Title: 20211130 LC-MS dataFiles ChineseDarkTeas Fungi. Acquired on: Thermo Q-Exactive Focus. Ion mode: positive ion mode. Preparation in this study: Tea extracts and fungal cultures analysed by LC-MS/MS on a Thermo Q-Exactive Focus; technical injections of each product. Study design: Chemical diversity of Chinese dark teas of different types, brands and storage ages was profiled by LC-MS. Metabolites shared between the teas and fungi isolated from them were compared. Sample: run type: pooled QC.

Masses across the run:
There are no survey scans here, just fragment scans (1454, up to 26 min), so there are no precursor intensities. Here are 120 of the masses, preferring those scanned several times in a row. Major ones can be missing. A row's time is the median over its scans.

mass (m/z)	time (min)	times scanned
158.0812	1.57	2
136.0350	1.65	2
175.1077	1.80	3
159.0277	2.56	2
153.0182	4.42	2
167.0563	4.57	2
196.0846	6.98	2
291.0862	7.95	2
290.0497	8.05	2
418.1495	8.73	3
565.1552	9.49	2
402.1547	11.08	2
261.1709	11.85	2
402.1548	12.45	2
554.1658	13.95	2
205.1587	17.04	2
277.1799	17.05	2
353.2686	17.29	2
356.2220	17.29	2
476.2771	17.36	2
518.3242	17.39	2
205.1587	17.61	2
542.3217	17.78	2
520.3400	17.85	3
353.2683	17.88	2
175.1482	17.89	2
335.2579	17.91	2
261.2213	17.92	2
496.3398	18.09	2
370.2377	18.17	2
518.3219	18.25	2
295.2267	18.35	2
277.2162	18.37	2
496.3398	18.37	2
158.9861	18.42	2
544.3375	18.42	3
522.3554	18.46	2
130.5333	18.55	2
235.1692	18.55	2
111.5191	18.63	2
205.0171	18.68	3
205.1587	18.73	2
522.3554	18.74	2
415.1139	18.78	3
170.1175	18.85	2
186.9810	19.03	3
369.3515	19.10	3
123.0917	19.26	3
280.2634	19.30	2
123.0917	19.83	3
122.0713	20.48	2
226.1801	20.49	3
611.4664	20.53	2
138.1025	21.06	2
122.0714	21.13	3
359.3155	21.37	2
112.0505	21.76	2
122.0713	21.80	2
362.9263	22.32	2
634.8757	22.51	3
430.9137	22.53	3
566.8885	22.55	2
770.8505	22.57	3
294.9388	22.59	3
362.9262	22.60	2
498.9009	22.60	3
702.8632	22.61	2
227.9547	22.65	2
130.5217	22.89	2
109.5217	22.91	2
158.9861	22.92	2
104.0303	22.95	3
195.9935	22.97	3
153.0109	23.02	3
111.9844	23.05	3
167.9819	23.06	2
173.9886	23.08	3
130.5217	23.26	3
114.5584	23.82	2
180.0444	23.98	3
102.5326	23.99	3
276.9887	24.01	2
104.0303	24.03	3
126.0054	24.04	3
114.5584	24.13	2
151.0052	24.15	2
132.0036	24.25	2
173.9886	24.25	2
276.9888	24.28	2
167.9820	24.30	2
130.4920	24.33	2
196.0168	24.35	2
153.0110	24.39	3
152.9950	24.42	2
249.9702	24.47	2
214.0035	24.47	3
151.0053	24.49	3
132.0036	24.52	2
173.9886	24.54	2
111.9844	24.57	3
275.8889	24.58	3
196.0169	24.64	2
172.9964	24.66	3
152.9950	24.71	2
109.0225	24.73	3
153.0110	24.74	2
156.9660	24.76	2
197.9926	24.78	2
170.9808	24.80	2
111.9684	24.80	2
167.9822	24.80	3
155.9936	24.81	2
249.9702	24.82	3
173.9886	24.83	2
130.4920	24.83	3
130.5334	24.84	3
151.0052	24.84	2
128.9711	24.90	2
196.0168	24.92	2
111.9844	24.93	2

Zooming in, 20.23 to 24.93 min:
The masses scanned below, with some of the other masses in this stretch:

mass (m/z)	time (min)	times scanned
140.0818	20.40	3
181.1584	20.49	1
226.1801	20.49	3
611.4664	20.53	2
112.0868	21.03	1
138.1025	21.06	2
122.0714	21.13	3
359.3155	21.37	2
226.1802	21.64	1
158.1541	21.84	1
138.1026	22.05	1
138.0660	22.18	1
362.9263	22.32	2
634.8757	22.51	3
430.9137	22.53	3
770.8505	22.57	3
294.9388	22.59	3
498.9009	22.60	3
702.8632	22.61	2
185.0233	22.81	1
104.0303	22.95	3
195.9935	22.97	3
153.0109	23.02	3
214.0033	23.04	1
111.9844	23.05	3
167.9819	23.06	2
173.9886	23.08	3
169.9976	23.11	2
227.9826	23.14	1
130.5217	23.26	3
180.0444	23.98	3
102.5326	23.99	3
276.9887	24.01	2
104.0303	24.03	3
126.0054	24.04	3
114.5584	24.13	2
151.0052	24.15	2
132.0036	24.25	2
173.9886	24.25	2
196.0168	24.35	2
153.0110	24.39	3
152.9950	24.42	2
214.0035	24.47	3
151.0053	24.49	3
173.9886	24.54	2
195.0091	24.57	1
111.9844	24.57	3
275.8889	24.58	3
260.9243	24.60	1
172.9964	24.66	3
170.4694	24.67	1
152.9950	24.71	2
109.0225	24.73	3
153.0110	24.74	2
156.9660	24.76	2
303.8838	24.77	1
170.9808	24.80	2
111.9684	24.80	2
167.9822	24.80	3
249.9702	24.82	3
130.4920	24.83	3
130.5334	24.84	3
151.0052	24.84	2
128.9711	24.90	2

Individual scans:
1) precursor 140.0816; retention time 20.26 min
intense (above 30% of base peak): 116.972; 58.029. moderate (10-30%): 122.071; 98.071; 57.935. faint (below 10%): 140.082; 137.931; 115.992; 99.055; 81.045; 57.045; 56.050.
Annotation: C6H10N3O+; most likely C6H9N3O as [M+H]+. No structure assigned. (p = 0.87).
Fragment ions:
  56.050 C3H6N+ (C3H4N2O lost)
  57.045 C2H5N2+ (C4H5NO lost)
  58.029 C2H4NO+ (C4H6N2 lost)
  98.071 C4H8N3+ (C2H2O lost)
  99.055 C4H7N2O+ (C2H3N lost)
  122.071 C6H8N3+ (H2O lost)
  140.082 C6H10N3O+ (precursor)
Chance of each structure for C6H9N3O [M+H]+:
  2-methoxy-4,6-dimethyl-1,3,5-triazine, COc1nc(C)nc(C)n1 0.15
  something else 0.85

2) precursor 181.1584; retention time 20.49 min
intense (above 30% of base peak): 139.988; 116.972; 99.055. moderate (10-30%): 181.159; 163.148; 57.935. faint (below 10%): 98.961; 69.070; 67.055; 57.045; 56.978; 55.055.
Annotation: The ion is C12H21O+. Much of the strong signal is not assigned to this ion.

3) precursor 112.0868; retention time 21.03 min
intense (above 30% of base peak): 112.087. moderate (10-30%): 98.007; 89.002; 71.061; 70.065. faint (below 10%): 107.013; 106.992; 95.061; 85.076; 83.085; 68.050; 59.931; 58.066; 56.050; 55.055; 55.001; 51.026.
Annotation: The ion is C5H10N3+. (p = 1.00).
Fragment ions:
  55.055 C4H7+ (CH3N3 lost)
  56.050 C3H6N+ (C2H4N2 lost)
  58.066 C3H8N+ (C2H2N2 lost)
  68.050 C4H6N+ (CH4N2 lost)
  70.065 C4H8N+ (CH2N2 lost)
  71.061 C3H7N2+ (C2H3N lost)
  85.076 C4H9N2+ (HCN lost)
  95.061 C5H7N2+ (NH3 lost)
  112.087 C5H10N3+ (precursor)

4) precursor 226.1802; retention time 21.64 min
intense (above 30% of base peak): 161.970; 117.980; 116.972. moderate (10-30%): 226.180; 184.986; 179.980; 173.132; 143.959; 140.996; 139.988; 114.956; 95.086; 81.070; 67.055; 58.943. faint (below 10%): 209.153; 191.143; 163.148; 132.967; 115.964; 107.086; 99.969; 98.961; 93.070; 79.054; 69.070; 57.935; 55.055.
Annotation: Best ion formula, uncertain: C13H24NO2+. The call may need more than this one scan. Much of the strong signal is not assigned to this ion.

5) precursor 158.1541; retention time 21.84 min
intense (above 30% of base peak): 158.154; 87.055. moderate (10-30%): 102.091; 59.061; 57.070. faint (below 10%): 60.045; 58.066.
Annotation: C9H20NO+; most likely C9H19NO as [M+H]+. No structure assigned.

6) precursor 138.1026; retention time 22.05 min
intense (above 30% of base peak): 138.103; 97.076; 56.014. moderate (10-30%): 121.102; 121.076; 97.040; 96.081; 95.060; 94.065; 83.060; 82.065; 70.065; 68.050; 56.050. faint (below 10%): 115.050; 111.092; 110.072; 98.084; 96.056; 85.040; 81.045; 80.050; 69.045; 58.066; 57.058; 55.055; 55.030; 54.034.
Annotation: The ion is C7H12N3+. (p = 1.00).
Fragment ions:
  54.034 C3H4N+ (C4H8N2 lost)
  55.030 C2H3N2+ (C5H9N lost)
  55.055 C4H7+ (C3H5N3 lost)
  56.050 C3H6N+ (C4H6N2 lost)
  58.066 C3H8N+ (C4H4N2 lost)
  68.050 C4H6N+ (C3H6N2 lost)
  69.045 C3H5N2+ (C4H7N lost)
  70.065 C4H8N+ (C3H4N2 lost)
  80.050 C5H6N+ (C2H6N2 lost)
  81.045 C4H5N2+ (C3H7N lost)
  82.065 C5H8N+ (C2H4N2 lost)
  83.060 C4H7N2+ (C3H5N lost)
  94.065 C6H8N+ (CH4N2 lost)
  95.060 C5H7N2+ (C2H5N lost)
  96.056 C4H6N3+ (C3H6 lost)
  96.081 C6H10N+ (CH2N2 lost)
  97.076 C5H9N2+ (C2H3N lost)
  110.072 C5H8N3+ (C2H4 lost)
  111.092 C6H11N2+ (HCN lost)
  121.076 C7H9N2+ (NH3 lost)
  138.103 C7H12N3+ (precursor)

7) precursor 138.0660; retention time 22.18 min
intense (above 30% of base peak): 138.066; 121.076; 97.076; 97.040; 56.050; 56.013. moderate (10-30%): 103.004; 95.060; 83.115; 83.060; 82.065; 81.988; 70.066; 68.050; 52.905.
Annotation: Best ion formula, uncertain: C6H8N3O+. (p = 0.81).
Fragment ions:
  56.013 C2H2NO+ (C4H6N2 lost)
  56.050 C3H6N+ (C3H2N2O lost)
  68.050 C4H6N+ (C2H2N2O lost)
  70.066 C4H8N+ (C2N2O lost)
  82.065 C5H8N+ (CN2O lost)
  83.060 C4H7N2+ (C2HNO lost)
  95.060 C5H7N2+ (HNCO lost)
  97.040 C4H5N2O+ (C2H3N lost)
  138.066 C6H8N3O+ (precursor)

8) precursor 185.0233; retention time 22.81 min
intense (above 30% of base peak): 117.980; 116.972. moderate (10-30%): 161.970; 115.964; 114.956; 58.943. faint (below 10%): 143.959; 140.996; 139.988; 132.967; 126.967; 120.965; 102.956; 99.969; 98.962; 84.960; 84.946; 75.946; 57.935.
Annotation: Reads as inorganic or metal-containing ion. (p = 0.80)

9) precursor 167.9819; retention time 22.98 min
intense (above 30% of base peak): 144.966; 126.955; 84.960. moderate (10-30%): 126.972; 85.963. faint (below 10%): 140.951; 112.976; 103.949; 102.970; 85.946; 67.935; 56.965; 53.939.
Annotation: Reads as inorganic or metal-containing ion. (p = 0.80)

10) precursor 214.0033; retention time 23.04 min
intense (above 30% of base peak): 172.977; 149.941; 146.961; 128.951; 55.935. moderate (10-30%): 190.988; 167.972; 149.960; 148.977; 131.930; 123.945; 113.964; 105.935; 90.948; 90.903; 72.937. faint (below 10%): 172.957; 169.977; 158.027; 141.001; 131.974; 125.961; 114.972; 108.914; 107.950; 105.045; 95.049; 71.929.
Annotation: Reads as inorganic or metal-containing ion. (p = 0.80)

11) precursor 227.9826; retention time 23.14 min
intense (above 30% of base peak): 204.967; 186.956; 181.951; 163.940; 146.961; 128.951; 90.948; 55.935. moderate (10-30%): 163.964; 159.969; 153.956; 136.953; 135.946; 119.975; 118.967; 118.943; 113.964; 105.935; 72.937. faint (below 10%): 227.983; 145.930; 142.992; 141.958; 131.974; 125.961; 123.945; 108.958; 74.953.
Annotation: Reads as inorganic or metal-containing ion. (p = 0.80)

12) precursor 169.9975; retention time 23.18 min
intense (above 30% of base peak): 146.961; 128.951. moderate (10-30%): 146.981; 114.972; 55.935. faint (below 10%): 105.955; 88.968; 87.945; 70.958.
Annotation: Reads as inorganic or metal-containing ion. (p = 0.80)

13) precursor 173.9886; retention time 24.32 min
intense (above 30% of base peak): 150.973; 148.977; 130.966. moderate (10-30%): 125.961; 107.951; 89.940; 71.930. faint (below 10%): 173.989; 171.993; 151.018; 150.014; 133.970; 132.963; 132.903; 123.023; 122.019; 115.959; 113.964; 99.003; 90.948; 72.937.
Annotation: Reads as inorganic or metal-containing ion. (p = 0.80)

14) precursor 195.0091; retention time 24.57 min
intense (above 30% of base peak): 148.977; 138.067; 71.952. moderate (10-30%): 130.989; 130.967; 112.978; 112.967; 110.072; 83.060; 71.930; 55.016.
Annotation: Reads as inorganic or metal-containing ion. (p = 0.80)

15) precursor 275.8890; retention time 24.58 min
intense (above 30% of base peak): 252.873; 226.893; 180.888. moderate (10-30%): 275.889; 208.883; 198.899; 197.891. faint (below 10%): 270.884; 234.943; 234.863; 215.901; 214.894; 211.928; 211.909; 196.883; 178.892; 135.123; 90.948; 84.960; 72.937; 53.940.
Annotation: Reads as inorganic or metal-containing ion. (p = 0.80)

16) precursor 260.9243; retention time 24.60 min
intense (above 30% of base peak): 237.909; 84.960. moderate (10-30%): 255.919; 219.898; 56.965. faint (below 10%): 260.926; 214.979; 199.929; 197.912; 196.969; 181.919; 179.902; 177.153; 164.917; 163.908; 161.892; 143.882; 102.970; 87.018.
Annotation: Reads as inorganic or metal-containing ion. (p = 0.80)

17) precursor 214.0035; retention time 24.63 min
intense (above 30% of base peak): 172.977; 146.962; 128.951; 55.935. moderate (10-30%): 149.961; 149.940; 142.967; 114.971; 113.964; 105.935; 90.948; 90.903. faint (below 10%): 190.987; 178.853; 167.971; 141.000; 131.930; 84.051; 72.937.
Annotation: Reads as inorganic or metal-containing ion. (p = 0.80)

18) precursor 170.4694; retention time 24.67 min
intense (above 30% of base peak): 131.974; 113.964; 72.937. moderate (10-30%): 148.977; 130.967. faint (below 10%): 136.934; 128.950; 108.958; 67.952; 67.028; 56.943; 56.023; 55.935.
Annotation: Reads as inorganic or metal-containing ion. (p = 0.80)

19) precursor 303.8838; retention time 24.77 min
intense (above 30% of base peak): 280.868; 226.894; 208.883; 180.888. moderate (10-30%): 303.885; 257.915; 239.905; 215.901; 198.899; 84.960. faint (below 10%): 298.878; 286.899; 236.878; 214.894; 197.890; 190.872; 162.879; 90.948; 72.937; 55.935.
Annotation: Reads as inorganic or metal-containing ion. (p = 0.80)

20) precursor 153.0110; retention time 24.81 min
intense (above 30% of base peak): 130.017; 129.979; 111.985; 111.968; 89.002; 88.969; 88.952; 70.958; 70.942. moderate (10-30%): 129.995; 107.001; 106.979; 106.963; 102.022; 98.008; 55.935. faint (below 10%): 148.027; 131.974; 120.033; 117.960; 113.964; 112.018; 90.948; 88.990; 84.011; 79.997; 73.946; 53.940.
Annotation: Reads as inorganic or metal-containing ion. (p = 0.80)

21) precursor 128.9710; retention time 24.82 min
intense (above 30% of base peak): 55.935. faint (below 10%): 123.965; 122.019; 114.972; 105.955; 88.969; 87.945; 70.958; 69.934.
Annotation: Reads as inorganic or metal-containing ion. (p = 0.80)

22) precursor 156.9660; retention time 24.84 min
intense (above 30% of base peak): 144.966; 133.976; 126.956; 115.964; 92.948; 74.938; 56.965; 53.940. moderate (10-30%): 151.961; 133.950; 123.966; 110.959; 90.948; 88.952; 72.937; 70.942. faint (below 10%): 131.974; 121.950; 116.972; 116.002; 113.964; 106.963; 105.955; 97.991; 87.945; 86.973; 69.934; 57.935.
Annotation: Reads as inorganic or metal-containing ion. (p = 0.80)

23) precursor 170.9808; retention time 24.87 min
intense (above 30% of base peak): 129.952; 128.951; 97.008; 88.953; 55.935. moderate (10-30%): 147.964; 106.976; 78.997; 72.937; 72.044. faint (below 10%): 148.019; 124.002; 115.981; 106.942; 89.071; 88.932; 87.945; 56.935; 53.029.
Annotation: Reads as inorganic or metal-containing ion. (p = 0.80)

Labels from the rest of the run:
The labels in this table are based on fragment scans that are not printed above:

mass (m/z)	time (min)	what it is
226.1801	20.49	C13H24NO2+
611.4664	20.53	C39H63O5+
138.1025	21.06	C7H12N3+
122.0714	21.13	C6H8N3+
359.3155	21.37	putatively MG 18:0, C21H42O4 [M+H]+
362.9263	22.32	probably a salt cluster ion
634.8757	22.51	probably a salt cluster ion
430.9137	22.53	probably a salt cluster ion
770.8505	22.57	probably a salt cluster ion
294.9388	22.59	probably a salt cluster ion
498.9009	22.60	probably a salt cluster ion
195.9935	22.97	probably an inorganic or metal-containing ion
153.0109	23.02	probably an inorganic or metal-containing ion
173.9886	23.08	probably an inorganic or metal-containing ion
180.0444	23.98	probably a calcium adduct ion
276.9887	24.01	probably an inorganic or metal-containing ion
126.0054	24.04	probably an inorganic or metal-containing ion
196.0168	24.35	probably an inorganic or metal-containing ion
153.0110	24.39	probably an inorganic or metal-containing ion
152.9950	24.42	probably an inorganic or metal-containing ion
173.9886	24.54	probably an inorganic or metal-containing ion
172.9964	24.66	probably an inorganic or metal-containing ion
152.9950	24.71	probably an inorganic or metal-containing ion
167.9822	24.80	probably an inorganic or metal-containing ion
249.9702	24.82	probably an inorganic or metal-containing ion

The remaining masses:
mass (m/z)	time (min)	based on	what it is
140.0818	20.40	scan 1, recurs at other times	probably C6H9N3O [M+H]+ (perhaps background, or a peak's tail)
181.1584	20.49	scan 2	probably C12H21O+ (the spectrum may be mixed)
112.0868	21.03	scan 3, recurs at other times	C5H10N3+ (perhaps background, or a peak's tail)
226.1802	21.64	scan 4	tentatively C13H24NO2+ (the spectrum may be mixed)
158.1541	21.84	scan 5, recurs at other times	probably C9H19NO [M+H]+ (perhaps background, or a peak's tail)
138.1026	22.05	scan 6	C7H12N3+
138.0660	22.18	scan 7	tentatively C6H8N3O+
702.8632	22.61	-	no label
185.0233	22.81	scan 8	probably an inorganic or metal-containing ion
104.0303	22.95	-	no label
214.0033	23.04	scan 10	probably an inorganic or metal-containing ion
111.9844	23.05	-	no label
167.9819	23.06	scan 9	probably an inorganic or metal-containing ion
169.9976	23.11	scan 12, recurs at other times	probably an inorganic or metal-containing ion (perhaps background, or a peak's tail)
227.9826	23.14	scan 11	probably an inorganic or metal-containing ion
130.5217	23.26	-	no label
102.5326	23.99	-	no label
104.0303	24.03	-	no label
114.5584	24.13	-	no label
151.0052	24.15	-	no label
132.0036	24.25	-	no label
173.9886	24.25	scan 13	probably an inorganic or metal-containing ion
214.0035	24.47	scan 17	probably an inorganic or metal-containing ion
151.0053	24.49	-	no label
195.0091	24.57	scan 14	probably an inorganic or metal-containing ion
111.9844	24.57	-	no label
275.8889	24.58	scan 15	probably an inorganic or metal-containing ion
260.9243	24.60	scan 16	probably an inorganic or metal-containing ion
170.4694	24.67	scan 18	probably an inorganic or metal-containing ion
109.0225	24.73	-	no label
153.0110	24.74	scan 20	probably an inorganic or metal-containing ion
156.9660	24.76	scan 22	probably an inorganic or metal-containing ion
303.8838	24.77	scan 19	probably an inorganic or metal-containing ion
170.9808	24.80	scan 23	probably an inorganic or metal-containing ion
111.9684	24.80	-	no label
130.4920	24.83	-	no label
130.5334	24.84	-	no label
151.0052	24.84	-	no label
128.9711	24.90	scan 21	probably an inorganic or metal-containing ion